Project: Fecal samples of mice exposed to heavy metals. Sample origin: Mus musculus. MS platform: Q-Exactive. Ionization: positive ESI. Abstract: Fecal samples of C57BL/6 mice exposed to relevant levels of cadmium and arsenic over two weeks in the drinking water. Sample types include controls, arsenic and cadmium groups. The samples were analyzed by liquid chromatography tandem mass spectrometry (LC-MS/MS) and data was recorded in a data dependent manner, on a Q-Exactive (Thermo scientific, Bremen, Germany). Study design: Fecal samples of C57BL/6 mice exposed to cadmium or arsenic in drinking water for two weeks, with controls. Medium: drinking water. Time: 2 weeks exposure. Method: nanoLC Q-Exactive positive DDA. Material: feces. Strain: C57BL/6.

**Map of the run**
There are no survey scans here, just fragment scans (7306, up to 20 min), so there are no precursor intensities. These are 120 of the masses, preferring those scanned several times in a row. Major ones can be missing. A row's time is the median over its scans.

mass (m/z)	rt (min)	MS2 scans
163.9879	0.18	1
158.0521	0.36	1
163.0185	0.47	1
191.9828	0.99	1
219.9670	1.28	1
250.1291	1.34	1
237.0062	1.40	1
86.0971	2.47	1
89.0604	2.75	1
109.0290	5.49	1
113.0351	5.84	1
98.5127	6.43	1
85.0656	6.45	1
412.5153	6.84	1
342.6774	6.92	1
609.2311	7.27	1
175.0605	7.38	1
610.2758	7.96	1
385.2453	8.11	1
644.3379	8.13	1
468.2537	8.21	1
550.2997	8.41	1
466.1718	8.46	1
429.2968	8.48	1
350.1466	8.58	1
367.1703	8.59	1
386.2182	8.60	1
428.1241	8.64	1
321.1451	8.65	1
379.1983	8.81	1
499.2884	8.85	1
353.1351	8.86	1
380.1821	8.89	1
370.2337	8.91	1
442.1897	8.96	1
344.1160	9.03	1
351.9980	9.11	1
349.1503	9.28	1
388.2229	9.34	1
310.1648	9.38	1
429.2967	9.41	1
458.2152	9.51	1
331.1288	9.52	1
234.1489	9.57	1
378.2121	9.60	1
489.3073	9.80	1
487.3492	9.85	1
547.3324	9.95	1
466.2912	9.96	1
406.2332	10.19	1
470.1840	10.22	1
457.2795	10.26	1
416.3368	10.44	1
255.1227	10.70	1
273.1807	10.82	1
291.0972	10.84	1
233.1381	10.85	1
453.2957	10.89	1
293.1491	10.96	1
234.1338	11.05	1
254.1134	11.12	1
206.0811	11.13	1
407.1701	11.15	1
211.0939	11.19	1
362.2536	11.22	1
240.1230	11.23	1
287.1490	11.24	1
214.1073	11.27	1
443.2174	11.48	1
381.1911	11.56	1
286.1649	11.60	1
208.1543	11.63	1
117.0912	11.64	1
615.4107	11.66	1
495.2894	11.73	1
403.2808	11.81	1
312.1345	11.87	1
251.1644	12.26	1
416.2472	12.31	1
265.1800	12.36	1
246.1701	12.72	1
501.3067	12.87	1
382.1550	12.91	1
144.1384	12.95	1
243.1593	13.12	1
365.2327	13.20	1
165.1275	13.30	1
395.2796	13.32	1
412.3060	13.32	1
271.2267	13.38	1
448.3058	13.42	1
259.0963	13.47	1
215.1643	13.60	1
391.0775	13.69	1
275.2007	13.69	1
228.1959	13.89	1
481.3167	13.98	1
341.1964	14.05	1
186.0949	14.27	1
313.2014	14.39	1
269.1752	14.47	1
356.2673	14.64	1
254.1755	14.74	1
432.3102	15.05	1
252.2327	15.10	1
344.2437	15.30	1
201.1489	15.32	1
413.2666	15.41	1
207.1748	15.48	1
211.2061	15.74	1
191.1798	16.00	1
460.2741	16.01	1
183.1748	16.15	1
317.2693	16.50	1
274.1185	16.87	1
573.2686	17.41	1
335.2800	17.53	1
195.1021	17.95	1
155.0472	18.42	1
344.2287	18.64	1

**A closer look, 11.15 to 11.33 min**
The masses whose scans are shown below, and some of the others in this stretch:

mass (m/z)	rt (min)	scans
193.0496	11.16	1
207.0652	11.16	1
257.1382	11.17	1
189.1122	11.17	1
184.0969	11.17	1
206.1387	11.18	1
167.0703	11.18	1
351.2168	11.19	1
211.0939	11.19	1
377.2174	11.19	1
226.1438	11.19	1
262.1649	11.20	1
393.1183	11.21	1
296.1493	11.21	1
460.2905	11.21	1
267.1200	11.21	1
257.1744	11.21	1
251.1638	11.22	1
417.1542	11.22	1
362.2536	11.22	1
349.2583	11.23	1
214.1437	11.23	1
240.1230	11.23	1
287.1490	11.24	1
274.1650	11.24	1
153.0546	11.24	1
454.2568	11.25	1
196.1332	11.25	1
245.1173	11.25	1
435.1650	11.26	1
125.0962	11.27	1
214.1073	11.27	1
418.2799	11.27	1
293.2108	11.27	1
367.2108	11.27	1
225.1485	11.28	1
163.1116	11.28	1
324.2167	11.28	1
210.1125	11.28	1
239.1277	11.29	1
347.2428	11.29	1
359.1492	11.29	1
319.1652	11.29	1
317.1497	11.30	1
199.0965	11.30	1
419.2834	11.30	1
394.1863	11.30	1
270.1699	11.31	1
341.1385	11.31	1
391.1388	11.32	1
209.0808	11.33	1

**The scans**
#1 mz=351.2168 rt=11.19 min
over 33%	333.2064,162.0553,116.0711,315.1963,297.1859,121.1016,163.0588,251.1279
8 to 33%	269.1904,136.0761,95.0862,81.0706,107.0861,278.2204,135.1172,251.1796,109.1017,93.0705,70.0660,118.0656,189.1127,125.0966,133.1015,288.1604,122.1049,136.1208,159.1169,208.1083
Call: Precursor loses H2O to 333.2064, 2 H2O to 315.1963, 3 H2O to 297.1859. Low-mass fragments fit 159.1169 C12H15+, 135.1172 C10H15+, 133.1015 C10H13+, 121.1016 C9H13+, 118.0656 C8H8N+, 116.0711 C5H10NO2+, 109.1017 C8H13+, 107.0861 C8H11+, 95.0862 C7H11+, 93.0705 C7H9+, 81.0706 C6H9+, 70.0660 C4H8N+.

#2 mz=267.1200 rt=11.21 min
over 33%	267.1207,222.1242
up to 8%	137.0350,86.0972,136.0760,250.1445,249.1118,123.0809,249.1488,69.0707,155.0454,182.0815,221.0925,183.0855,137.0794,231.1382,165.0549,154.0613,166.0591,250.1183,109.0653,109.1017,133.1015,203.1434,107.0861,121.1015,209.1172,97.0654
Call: Candidate ion formulas, none certain: C10H15N6O3+, score 0.64. If right, neutral C10H14N6O3, [M+H]+. If C10H15N6O3+: fragment formulas: 249.1118 C10H13N6O2+, 155.0454 C6H7N2O3+, 154.0613 C6H8N3O2+, 137.0350 C6H5N2O2+, 97.0654 C6H9O+, 86.0972 C5H12N+, 69.0707 C5H9+.

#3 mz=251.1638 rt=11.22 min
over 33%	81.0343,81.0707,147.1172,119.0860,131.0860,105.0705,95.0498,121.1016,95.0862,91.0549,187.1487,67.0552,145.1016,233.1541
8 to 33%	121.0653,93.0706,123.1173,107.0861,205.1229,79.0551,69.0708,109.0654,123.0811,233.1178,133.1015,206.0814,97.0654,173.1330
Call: Composition C15H23O3+; not identified further.
Fragment ions:
- 233.1541 = C15H21O2+ (H2O lost)
- 205.1229 = C13H17O2+ (C2H6O lost)
- 187.1487 = C14H19+ (CH2O2 + H2O lost)
- 173.1330 = C13H17+ (C2H6O3 lost)
- 147.1172 = C11H15+ (C4H8O3 lost)
- 145.1016 = C11H13+ (C4H10O3 lost)
- 133.1015 = C10H13+ (C5H10O3 lost)
- 131.0860 = C10H11+ (C5H12O3 lost)
- 123.1173 = C9H15+ (C6H8O3 lost)
- 123.0811 = C8H11O+ (C7H12O2 lost)
- 121.1016 = C9H13+ (C6H10O3 lost)
- 121.0653 = C8H9O+ (C7H14O2 lost)
- 119.0860 = C9H11+ (C6H12O3 lost)
- 109.0654 = C7H9O+ (C8H14O2 lost)
- 107.0861 = C8H11+ (C7H12O3 lost)
- 105.0705 = C8H9+ (C7H14O3 lost)
- 97.0654 = C6H9O+ (C9H14O2 lost)
- 95.0862 = C7H11+ (C8H12O3 lost)
- 95.0498 = C6H7O+ (C9H16O2 lost)
- 93.0706 = C7H9+ (C8H14O3 lost)
- 91.0549 = C7H7+ (C8H16O3 lost)
- 81.0707 = C6H9+ (C9H14O3 lost)
- 81.0343 = C5H5O+ (C10H18O2 lost)
- 79.0551 = C6H7+ (C9H16O3 lost)
- 69.0708 = C5H9+ (C10H14O3 lost)
- 67.0552 = C5H7+ (C10H16O3 lost)

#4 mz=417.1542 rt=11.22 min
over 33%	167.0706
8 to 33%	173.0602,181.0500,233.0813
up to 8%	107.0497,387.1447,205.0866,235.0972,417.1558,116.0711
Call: Composition C22H25O8+; not identified further. Class: Furanoid lignans.
Fragment ions:
- 417.1558 = precursor
- 387.1447 = C21H23O7+ (CH2O lost)
- 235.0972 = C13H15O4+ (C9H10O4 lost)
- 233.0813 = C13H13O4+ (C9H12O4 lost)
- 205.0866 = C12H13O3+
- 181.0500 = C9H9O4+
- 173.0602 = C11H9O2+
- 167.0706 = C9H11O3+
- 107.0497 = C7H7O+
Ranked candidates for C22H26O9 [M+H-H2O]+:
- Ciwujiatone, COc1cc(C(=O)C2COC(c3cc(OC)c(O)c(OC)c3)C2CO)cc(OC)c1O, p=0.34
- something else, p=0.66

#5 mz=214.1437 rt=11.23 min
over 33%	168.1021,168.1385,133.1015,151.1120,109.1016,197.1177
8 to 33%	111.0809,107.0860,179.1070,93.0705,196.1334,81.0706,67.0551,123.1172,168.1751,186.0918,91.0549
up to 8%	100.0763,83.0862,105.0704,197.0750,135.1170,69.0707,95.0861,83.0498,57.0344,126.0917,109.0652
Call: Composition C11H20NO3+; not identified further.
Fragment ions:
- 197.1177 = C11H17O3+ (NH3 lost)
- 196.1334 = C11H18NO2+ (H2O lost)
- 179.1070 = C11H15O2+ (H2O + NH3 lost)
- 168.1385 = C10H18NO+ (CH2O2 lost)
- 168.1021 = C9H14NO2+ (C2H6O lost)
- 151.1120 = C10H15O+ (CH5NO2 lost)
- 135.1170 = C10H15+ (CH5NO3 lost)
- 133.1015 = C10H13+
- 126.0917 = C7H12NO+ (C4H8O2 lost)
- 123.1172 = C9H15+ (C2H5NO3 lost)
- 111.0809 = C7H11O+ (C4H9NO2 lost)
- 109.1016 = C8H13+ (C3H7NO3 lost)
- 109.0652 = C7H9O+ (C4H11NO2 lost)
- 107.0860 = C8H11+ (C3H9NO3 lost)
- 105.0704 = C8H9+
- 100.0763 = C5H10NO+ (C6H10O2 lost)
- 95.0861 = C7H11+ (C4H9NO3 lost)
- 93.0705 = C7H9+ (C4H11NO3 lost)
- 91.0549 = C7H7+
- 83.0862 = C6H11+ (C5H9NO3 lost)
- 83.0498 = C5H7O+ (C6H13NO2 lost)
- 81.0706 = C6H9+ (C5H11NO3 lost)
- 69.0707 = C5H9+ (C6H11NO3 lost)
- 67.0551 = C5H7+ (C6H13NO3 lost)
- 57.0344 = C3H5O+ (C8H15NO2 lost)

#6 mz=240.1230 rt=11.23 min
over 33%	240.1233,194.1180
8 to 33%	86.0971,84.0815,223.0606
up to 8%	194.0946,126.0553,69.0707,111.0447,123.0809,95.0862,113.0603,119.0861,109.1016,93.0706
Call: Likely formula C12H17NO4 ([M+H]+, ion C12H18NO4+). Class: Carboxylic acids and derivatives.
Fragment ions:
- 240.1233 = precursor
- 194.1180 = C11H16NO2+ (CH2O2 lost)
- 126.0553 = C6H8NO2+ (C6H10O2 lost)
- 123.0809 = C8H11O+ (C4H7NO3 lost)
- 119.0861 = C9H11+ (C3H7NO4 lost)
- 113.0603 = C6H9O2+ (C6H9NO2 lost)
- 111.0447 = C6H7O2+ (C6H11NO2 lost)
- 95.0862 = C7H11+ (C5H7NO4 lost)
- 86.0971 = C5H12N+ (C7H6O4 lost)
- 84.0815 = C5H10N+ (C7H8O4 lost)
- 69.0707 = C5H9+ (C7H9NO4 lost)

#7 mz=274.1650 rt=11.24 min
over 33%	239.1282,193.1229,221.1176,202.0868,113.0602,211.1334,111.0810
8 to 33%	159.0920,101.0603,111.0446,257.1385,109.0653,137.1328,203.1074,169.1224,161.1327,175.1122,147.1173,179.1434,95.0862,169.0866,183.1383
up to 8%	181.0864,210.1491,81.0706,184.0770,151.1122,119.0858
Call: Ion formula probably C13H24NO5+.
Fragment ions:
- 257.1385 = C13H21O5+ (NH3 lost)
- 239.1282 = C13H19O4+ (H2O + NH3 lost)
- 221.1176 = C13H17O3+ (2 H2O + NH3 lost)
- 211.1334 = C12H19O3+ (CH5NO2 lost)
- 210.1491 = C12H20NO2+ (CH2O2 + H2O lost)
- 203.1074 = C13H15O2+
- 193.1229 = C12H17O2+
- 183.1383 = C11H19O2+ (C2H5NO3 lost)
- 181.0864 = C10H13O3+
- 179.1434 = C12H19O+ (CH5NO4 lost)
- 175.1122 = C12H15O+
- 169.1224 = C10H17O2+ (C3H7NO3 lost)
- 169.0866 = C9H13O3+ (C4H11NO2 lost)
- 161.1327 = C12H17+
- 151.1122 = C10H15O+ (C3H9NO4 lost)
- 147.1173 = C11H15+
- 137.1328 = C10H17+ (C3H7NO5 lost)
- 119.0858 = C9H11+
- 113.0602 = C6H9O2+ (C7H15NO3 lost)
- 111.0810 = C7H11O+ (C6H13NO4 lost)
- 111.0446 = C6H7O2+ (C7H17NO3 lost)
- 109.0653 = C7H9O+ (C6H15NO4 lost)
- 101.0603 = C5H9O2+ (C8H15NO3 lost)
- 95.0862 = C7H11+ (C6H13NO5 lost)
- 81.0706 = C6H9+ (C7H15NO5 lost)

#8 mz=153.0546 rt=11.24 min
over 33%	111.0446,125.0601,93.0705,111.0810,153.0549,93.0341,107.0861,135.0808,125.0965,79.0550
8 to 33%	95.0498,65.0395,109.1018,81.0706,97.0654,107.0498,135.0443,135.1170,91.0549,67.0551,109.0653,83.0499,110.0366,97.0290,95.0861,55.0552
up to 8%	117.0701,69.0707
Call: Composition C8H9O3+; not identified further.
Fragment ions:
- 153.0549 = precursor
- 135.0443 = C8H7O2+ (H2O lost)
- 125.0601 = C7H9O2+ (CO lost)
- 111.0446 = C6H7O2+ (C2H2O lost)
- 109.0653 = C7H9O+ (CO2 lost)
- 107.0498 = C7H7O+ (CH2O2 lost)
- 97.0654 = C6H9O+ (C2O2 lost)
- 97.0290 = C5H5O2+ (C3H4O lost)
- 95.0498 = C6H7O+ (C2H2O2 lost)
- 93.0341 = C6H5O+ (C2H4O2 lost)
- 91.0549 = C7H7+ (CH2O3 lost)
- 83.0499 = C5H7O+ (C3H2O2 lost)
- 81.0706 = C6H9+ (C2O3 lost)
- 79.0550 = C6H7+ (C2H2O3 lost)
- 69.0707 = C5H9+ (C3O3 lost)
- 67.0551 = C5H7+ (C3H2O3 lost)
- 65.0395 = C5H5+ (C3H4O3 lost)
- 55.0552 = C4H7+ (C4H2O3 lost)

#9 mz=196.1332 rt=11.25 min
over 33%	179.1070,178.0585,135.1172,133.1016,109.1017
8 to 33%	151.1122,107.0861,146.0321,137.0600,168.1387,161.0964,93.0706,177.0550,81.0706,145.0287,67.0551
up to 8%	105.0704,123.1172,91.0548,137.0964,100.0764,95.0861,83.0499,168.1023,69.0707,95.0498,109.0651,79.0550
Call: Composition C11H18NO2+; not identified further.
Fragment ions:
- 179.1070 = C11H15O2+ (NH3 lost)
- 168.1387 = C10H18NO+ (CO lost)
- 161.0964 = C11H13O+ (H2O + NH3 lost)
- 151.1122 = C10H15O+ (CH3NO lost)
- 137.0964 = C9H13O+ (C2H5NO lost)
- 137.0600 = C8H9O2+ (C3H9N lost)
- 135.1172 = C10H15+ (CH3NO2 lost)
- 133.1016 = C10H13+ (CH5NO2 lost)
- 123.1172 = C9H15+ (C2H3NO2 lost)
- 109.1017 = C8H13+ (C3H5NO2 lost)
- 107.0861 = C8H11+ (C3H7NO2 lost)
- 105.0704 = C8H9+ (C3H9NO2 lost)
- 95.0861 = C7H11+ (C4H7NO2 lost)
- 93.0706 = C7H9+ (C4H9NO2 lost)
- 91.0548 = C7H7+ (C4H11NO2 lost)
- 83.0499 = C5H7O+ (C6H11NO lost)
- 81.0706 = C6H9+ (C5H9NO2 lost)
- 67.0551 = C5H7+ (C6H11NO2 lost)

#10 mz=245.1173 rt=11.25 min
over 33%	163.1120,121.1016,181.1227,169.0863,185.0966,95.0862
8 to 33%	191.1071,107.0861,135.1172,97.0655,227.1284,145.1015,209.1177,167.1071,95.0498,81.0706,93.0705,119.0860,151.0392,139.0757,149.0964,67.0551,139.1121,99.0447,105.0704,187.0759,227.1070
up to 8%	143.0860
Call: Composition C15H17O3+; not identified further.
Fragment ions:
- 227.1070 = C15H15O2+ (H2O lost)
- 191.1071 = C12H15O2+ (C3H2O lost)
- 187.0759 = C12H11O2+ (C3H6O lost)
- 185.0966 = C13H13O+ (C2H4O2 lost)
- 169.0863 = C9H13O3+ (C6H4 lost)
- 163.1120 = C11H15O+ (C4H2O2 lost)
- 151.0392 = C8H7O3+ (C7H10 lost)
- 149.0964 = C10H13O+ (C5H4O2 lost)
- 145.1015 = C11H13+ (C4H4O3 lost)
- 143.0860 = C11H11+ (C4H6O3 lost)
- 139.0757 = C8H11O2+ (C7H6O lost)
- 121.1016 = C9H13+ (C6H4O3 lost)
- 119.0860 = C9H11+ (C6H6O3 lost)
- 107.0861 = C8H11+ (C7H6O3 lost)
- 105.0704 = C8H9+ (C7H8O3 lost)
- 99.0447 = C5H7O2+ (C10H10O lost)
- 97.0655 = C6H9O+ (C9H8O2 lost)
- 95.0862 = C7H11+ (C8H6O3 lost)
- 95.0498 = C6H7O+ (C9H10O2 lost)
- 93.0705 = C7H9+ (C8H8O3 lost)
- 81.0706 = C6H9+ (C9H8O3 lost)
- 67.0551 = C5H7+ (C10H10O3 lost)

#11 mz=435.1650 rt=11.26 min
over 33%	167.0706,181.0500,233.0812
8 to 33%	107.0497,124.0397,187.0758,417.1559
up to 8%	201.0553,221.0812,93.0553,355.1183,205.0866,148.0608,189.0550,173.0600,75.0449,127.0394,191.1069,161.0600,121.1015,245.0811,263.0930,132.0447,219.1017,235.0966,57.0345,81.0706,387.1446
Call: Likely formula C22H26O9 ([M+H]+, ion C22H27O9+). Class: Furanoid lignans.
Fragment ions:
- 417.1559 = C22H25O8+ (H2O lost)
- 355.1183 = C20H19O6+
- 233.0812 = C13H13O4+
- 221.0812 = C12H13O4+
- 205.0866 = C12H13O3+
- 201.0553 = C12H9O3+
- 189.0550 = C11H9O3+
- 187.0758 = C12H11O2+
- 181.0500 = C9H9O4+
- 173.0600 = C11H9O2+
- 167.0706 = C9H11O3+
- 107.0497 = C7H7O+
- 93.0553 = C3H9O3+
Ranked candidates for C22H26O9 [M+H]+:
- Ciwujiatone, COc1cc(C(=O)C2COC(c3cc(OC)c(O)c(OC)c3)C2CO)cc(OC)c1O, p=0.45
- COc1cc(C2OCC3C2COC3(O)c2cc(OC)c(O)c(OC)c2)cc(OC)c1O (in silico), p=0.03
- something else, p=0.52

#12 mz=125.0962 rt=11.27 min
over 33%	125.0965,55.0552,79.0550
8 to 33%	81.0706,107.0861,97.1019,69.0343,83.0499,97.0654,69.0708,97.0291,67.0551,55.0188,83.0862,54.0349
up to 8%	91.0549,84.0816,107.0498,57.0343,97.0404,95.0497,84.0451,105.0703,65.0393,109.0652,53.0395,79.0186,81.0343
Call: The ion is best explained as C8H13O+.
Fragment ions:
- 125.0965 = precursor
- 109.0652 = C7H9O+ (CH4 lost)
- 107.0861 = C8H11+ (H2O lost)
- 97.1019 = C7H13+ (CO lost)
- 97.0654 = C6H9O+ (C2H4 lost)
- 95.0497 = C6H7O+ (C2H6 lost)
- 91.0549 = C7H7+
- 83.0862 = C6H11+ (C2H2O lost)
- 83.0499 = C5H7O+ (C3H6 lost)
- 81.0706 = C6H9+ (C2H4O lost)
- 79.0550 = C6H7+ (C2H6O lost)
- 69.0708 = C5H9+ (C3H4O lost)
- 69.0343 = C4H5O+ (C4H8 lost)
- 67.0551 = C5H7+ (C3H6O lost)
- 65.0393 = C5H5+ (C3H8O lost)
- 57.0343 = C3H5O+ (C5H8 lost)
- 55.0552 = C4H7+ (C4H6O lost)
- 55.0188 = C3H3O+ (C5H10 lost)
- 53.0395 = C4H5+ (C4H8O lost)

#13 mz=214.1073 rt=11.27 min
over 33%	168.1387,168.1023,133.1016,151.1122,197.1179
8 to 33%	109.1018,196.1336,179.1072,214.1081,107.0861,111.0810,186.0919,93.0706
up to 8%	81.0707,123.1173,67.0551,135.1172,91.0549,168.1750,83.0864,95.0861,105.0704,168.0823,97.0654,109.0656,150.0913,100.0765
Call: Ion formula probably C10H16NO4+.

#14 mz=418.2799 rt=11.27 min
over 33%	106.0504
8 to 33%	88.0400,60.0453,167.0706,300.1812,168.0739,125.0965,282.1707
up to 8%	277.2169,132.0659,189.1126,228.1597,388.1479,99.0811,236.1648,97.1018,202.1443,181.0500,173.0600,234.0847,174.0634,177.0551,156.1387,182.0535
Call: Likely formula C21H39NO7 ([M+H]+, ion C21H40NO7+).
Fragment ions:
- 300.1812 = C15H26NO5+ (C6H14O2 lost)
- 277.2169 = C18H29O2+
- 228.1597 = C12H22NO3+ (C9H18O4 lost)
- 202.1443 = C10H20NO3+
- 189.1126 = C9H17O4+
- 181.0500 = C9H9O4+
- 167.0706 = C9H11O3+
- 132.0659 = C5H10NO3+
- 125.0965 = C8H13O+
- 106.0504 = C3H8NO3+
- 99.0811 = C6H11O+
- 97.1018 = C7H13+
- 88.0400 = C3H6NO2+
- 60.0453 = C2H6NO+

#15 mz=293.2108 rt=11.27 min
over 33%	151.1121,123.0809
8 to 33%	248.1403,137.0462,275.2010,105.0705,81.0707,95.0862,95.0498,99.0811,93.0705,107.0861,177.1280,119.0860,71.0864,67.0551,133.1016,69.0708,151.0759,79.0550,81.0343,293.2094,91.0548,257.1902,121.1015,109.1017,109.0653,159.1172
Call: Composition C18H29O3+; not identified further.
Fragment ions:
- 293.2094 = precursor
- 275.2010 = C18H27O2+ (H2O lost)
- 257.1902 = C18H25O+ (2 H2O lost)
- 177.1280 = C12H17O+ (C6H12O2 lost)
- 159.1172 = C12H15+ (C6H14O3 lost)
- 151.1121 = C10H15O+ (C8H14O2 lost)
- 151.0759 = C9H11O2+ (C9H18O lost)
- 133.1016 = C10H13+ (C8H16O3 lost)
- 123.0809 = C8H11O+ (C10H18O2 lost)
- 121.1015 = C9H13+ (C9H16O3 lost)
- 119.0860 = C9H11+ (C9H18O3 lost)
- 109.1017 = C8H13+ (C10H16O3 lost)
- 109.0653 = C7H9O+ (C11H20O2 lost)
- 107.0861 = C8H11+ (C10H18O3 lost)
- 105.0705 = C8H9+ (C10H20O3 lost)
- 99.0811 = C6H11O+ (C12H18O2 lost)
- 95.0862 = C7H11+ (C11H18O3 lost)
- 95.0498 = C6H7O+ (C12H22O2 lost)
- 93.0705 = C7H9+
- 91.0548 = C7H7+
- 81.0707 = C6H9+
- 81.0343 = C5H5O+
- 79.0550 = C6H7+
- 71.0864 = C5H11+
- 69.0708 = C5H9+
- 67.0551 = C5H7+

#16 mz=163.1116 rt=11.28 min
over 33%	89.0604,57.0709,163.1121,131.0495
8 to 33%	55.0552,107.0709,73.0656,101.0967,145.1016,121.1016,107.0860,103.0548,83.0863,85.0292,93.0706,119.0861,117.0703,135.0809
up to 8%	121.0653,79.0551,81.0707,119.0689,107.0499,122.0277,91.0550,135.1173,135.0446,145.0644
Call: Composition C11H15O+; not identified further.

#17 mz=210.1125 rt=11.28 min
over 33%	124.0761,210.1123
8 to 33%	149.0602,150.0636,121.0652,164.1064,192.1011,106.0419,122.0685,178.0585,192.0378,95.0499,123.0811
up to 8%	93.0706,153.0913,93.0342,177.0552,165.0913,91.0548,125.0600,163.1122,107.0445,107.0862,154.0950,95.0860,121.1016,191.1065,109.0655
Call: Likely formula C11H15NO3 ([M+H]+, ion C11H16NO3+).
Fragment ions:
- 210.1123 = precursor
- 165.0913 = C10H13O2+ (CH3NO lost)
- 153.0913 = C9H13O2+ (C2H3NO lost)
- 149.0602 = C9H9O2+ (C2H7NO lost)
- 125.0600 = C7H9O2+ (C4H7NO lost)
- 124.0761 = C7H10NO+ (C4H6O2 lost)
- 123.0811 = C8H11O+ (C3H5NO2 lost)
- 121.1016 = C9H13+ (C2H3NO3 lost)
- 121.0652 = C8H9O+ (C3H7NO2 lost)
- 109.0655 = C7H9O+ (C4H7NO2 lost)
- 107.0862 = C8H11+ (C3H5NO3 lost)
- 106.0419 = C7H6O+•
- 95.0860 = C7H11+ (C4H5NO3 lost)
- 95.0499 = C6H7O+ (C5H9NO2 lost)
- 93.0706 = C7H9+ (C4H7NO3 lost)
- 93.0342 = C6H5O+ (C5H11NO2 lost)
- 91.0548 = C7H7+ (C4H9NO3 lost)

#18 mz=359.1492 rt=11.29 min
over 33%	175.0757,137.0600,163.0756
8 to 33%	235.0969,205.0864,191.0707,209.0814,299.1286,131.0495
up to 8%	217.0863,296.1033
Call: Likely formula C20H22O6 ([M+H]+, ion C20H23O6+).
Fragment ions:
- 299.1286 = C18H19O4+ (C2H4O2 lost)
- 235.0969 = C13H15O4+ (C7H8O2 lost)
- 217.0863 = C13H13O3+ (C7H10O3 lost)
- 209.0814 = C11H13O4+ (C9H10O2 lost)
- 205.0864 = C12H13O3+ (C8H10O3 lost)
- 191.0707 = C11H11O3+ (C9H12O3 lost)
- 175.0757 = C11H11O2+ (C9H12O4 lost)
- 163.0756 = C10H11O2+ (C10H12O4 lost)
- 137.0600 = C8H9O2+
- 131.0495 = C9H7O+

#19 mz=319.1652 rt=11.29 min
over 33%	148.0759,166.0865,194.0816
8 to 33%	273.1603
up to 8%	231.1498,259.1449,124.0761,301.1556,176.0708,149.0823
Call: Likely formula C17H22N2O4 ([M+H]+, ion C17H23N2O4+).
Fragment ions:
- 273.1603 = C16H21N2O2+ (CH2O2 lost)
- 259.1449 = C15H19N2O2+ (C2H4O2 lost)
- 231.1498 = C14H19N2O+ (C3H4O3 lost)
- 194.0816 = C10H12NO3+ (C7H11NO lost)
- 166.0865 = C9H12NO2+ (C8H11NO2 lost)
- 148.0759 = C9H10NO+ (C8H13NO3 lost)
- 124.0761 = C7H10NO+ (C10H13NO3 lost)

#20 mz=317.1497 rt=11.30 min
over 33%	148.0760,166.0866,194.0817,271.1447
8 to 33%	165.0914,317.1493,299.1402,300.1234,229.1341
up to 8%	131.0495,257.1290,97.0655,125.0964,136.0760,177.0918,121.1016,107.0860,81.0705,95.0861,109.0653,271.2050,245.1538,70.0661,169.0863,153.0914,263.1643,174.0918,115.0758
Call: Composition C17H21N2O4+; not identified further.
Fragment ions:
- 317.1493 = precursor
- 300.1234 = C17H18NO4+ (NH3 lost)
- 299.1402 = C17H19N2O3+ (H2O lost)
- 271.1447 = C16H19N2O2+ (CH2O2 lost)
- 257.1290 = C15H17N2O2+ (C2H4O2 lost)
- 229.1341 = C14H17N2O+ (C3H4O3 lost)
- 194.0817 = C10H12NO3+ (C7H9NO lost)
- 177.0918 = C11H13O2+ (C6H8N2O2 lost)
- 166.0866 = C9H12NO2+ (C8H9NO2 lost)
- 165.0914 = C10H13O2+ (C7H8N2O2 lost)
- 148.0760 = C9H10NO+ (C8H11NO3 lost)
- 136.0760 = C8H10NO+ (C9H11NO3 lost)
- 131.0495 = C9H7O+ (C8H14N2O3 lost)
- 125.0964 = C8H13O+ (C9H8N2O3 lost)
- 121.1016 = C9H13+ (C8H8N2O4 lost)
- 107.0860 = C8H11+
- 97.0655 = C6H9O+
- 95.0861 = C7H11+
- 81.0705 = C6H9+

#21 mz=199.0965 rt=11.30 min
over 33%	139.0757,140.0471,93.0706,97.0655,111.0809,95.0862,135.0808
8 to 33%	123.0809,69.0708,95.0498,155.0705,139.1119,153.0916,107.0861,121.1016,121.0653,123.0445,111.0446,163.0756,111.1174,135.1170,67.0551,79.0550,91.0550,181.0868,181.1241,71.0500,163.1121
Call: Likely formula C10H14O4 ([M+H]+, ion C10H15O4+).
Fragment ions:
- 181.0868 = C10H13O3+ (H2O lost)
- 163.0756 = C10H11O2+ (2 H2O lost)
- 155.0705 = C8H11O3+ (C2H4O lost)
- 153.0916 = C9H13O2+ (CH2O2 lost)
- 140.0471 = C7H8O3+•
- 139.0757 = C8H11O2+ (C2H4O2 lost)
- 135.0808 = C9H11O+ (CH2O2 + H2O lost)
- 123.0809 = C8H11O+ (C2H4O3 lost)
- 123.0445 = C7H7O2+ (C3H8O2 lost)
- 121.1016 = C9H13+ (CH2O4 lost)
- 121.0653 = C8H9O+ (C2H6O3 lost)
- 111.1174 = C8H15+ (C2O4 lost)
- 111.0809 = C7H11O+ (C3H4O3 lost)
- 111.0446 = C6H7O2+ (C4H8O2 lost)
- 107.0861 = C8H11+ (C2H4O4 lost)
- 97.0655 = C6H9O+ (C4H6O3 lost)
- 95.0862 = C7H11+ (C3H4O4 lost)
- 95.0498 = C6H7O+ (C4H8O3 lost)
- 93.0706 = C7H9+ (C3H6O4 lost)
- 91.0550 = C7H7+ (C3H8O4 lost)
- 79.0550 = C6H7+ (C4H8O4 lost)
- 71.0500 = C4H7O+ (C6H8O3 lost)
- 69.0708 = C5H9+ (C5H6O4 lost)
- 67.0551 = C5H7+ (C5H8O4 lost)

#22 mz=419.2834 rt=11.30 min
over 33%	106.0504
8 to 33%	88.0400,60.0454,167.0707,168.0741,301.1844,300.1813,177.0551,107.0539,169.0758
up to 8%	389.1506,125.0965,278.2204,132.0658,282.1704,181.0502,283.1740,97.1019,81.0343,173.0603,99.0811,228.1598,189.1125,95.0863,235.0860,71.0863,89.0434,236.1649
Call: Likely formula C21H39NO7 ([M+H]+, ion C21H40NO7+). What was isolated is the M+1 isotope of that ion.

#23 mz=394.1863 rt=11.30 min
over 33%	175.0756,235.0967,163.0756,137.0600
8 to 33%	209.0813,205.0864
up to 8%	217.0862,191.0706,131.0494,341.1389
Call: Likely formula C20H24O7 ([M+NH4]+, ion C20H28NO7+).
Fragment ions:
- 235.0967 = C13H15O4+ (C7H13NO3 lost)
- 217.0862 = C13H13O3+ (C7H15NO4 lost)
- 209.0813 = C11H13O4+ (C9H15NO3 lost)
- 205.0864 = C12H13O3+ (C8H15NO4 lost)
- 191.0706 = C11H11O3+
- 175.0756 = C11H11O2+
- 163.0756 = C10H11O2+
- 137.0600 = C8H9O2+
- 131.0494 = C9H7O+

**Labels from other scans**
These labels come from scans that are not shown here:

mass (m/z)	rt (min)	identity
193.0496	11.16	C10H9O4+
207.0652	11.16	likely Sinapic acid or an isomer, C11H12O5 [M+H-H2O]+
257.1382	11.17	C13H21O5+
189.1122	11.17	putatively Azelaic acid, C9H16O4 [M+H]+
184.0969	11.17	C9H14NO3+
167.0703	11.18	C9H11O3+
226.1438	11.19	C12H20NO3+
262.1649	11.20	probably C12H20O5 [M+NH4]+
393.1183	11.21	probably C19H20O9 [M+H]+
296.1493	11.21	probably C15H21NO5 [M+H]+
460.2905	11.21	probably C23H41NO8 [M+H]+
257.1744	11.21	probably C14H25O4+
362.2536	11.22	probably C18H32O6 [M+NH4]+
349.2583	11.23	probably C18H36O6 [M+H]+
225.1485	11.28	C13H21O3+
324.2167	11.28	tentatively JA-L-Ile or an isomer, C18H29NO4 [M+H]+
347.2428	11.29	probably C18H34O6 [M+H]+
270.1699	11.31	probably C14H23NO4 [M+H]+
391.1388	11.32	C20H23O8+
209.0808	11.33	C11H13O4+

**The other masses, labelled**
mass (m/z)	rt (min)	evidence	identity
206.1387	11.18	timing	probably [M+NH4]+ of the molecule that gives 189.1122 (putatively Azelaic acid)
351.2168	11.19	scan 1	not assigned
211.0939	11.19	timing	probably [M+Na]+ of the molecule that gives 189.1122 (putatively Azelaic acid)
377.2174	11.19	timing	probably [2M+H]+ of the molecule that gives 189.1122 (putatively Azelaic acid)
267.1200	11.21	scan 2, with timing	probably [M+Na]+ of the molecule that gives 262.1649 (C12H20O5)
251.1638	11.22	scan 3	C15H23O3+
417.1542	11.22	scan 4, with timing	probably [M+H-H2O]+ of the molecule that gives 435.1650 (C22H26O9)
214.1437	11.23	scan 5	C11H20NO3+
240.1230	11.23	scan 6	probably C12H17NO4 [M+H]+
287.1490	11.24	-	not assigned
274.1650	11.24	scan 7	tentatively C13H24NO5+
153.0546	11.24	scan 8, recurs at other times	C8H9O3+ (perhaps background, or a peak's tail)
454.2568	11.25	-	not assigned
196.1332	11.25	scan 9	C11H18NO2+
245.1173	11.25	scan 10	C15H17O3+
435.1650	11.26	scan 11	probably C22H26O9 [M+H]+
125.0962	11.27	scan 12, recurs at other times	C8H13O+ (perhaps background, or a peak's tail)
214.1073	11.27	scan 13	tentatively C10H16NO4+
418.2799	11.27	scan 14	probably C21H39NO7 [M+H]+
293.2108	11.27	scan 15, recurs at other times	C18H29O3+ (perhaps background, or a peak's tail)
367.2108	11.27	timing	probably [M+Na]+ of the molecule that gives 362.2536 (C18H32O6)
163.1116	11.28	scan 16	probably C11H15O+
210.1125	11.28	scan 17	probably C11H15NO3 [M+H]+
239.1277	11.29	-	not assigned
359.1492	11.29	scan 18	probably C20H22O6 [M+H]+
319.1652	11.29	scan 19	probably C17H22N2O4 [M+H]+
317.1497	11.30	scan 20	C17H21N2O4+
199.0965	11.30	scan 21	probably C10H14O4 [M+H]+
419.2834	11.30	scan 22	perhaps an isotope peak of C21H40NO7+
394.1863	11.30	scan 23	probably C20H24O7 [M+NH4]+
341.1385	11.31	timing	probably [M+H-H2O]+ of the molecule that gives 359.1492 (C20H22O6)

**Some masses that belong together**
- At 11.17 min, 4 masses probably come from one molecule, putatively Azelaic acid (C9H16O4): 189.1122 [M+H]+, 211.0939 [M+Na]+, 206.1387 [M+NH4]+ and 377.2174 [2M+H]+.
- At 11.20 min, 2 masses probably come from one molecule, C12H20O5: 262.1649 [M+NH4]+ and 267.1200 [M+Na]+.
- At 11.22 min, 2 masses probably come from one molecule, C18H32O6: 362.2536 [M+NH4]+ and 367.2108 [M+Na]+.
- At 11.26 min, 2 masses probably come from one molecule, C22H26O9: 435.1650 [M+H]+ and 417.1542 [M+H-H2O]+.
- At 11.29 min, 2 masses probably come from one molecule, C20H22O6: 359.1492 [M+H]+ and 341.1385 [M+H-H2O]+.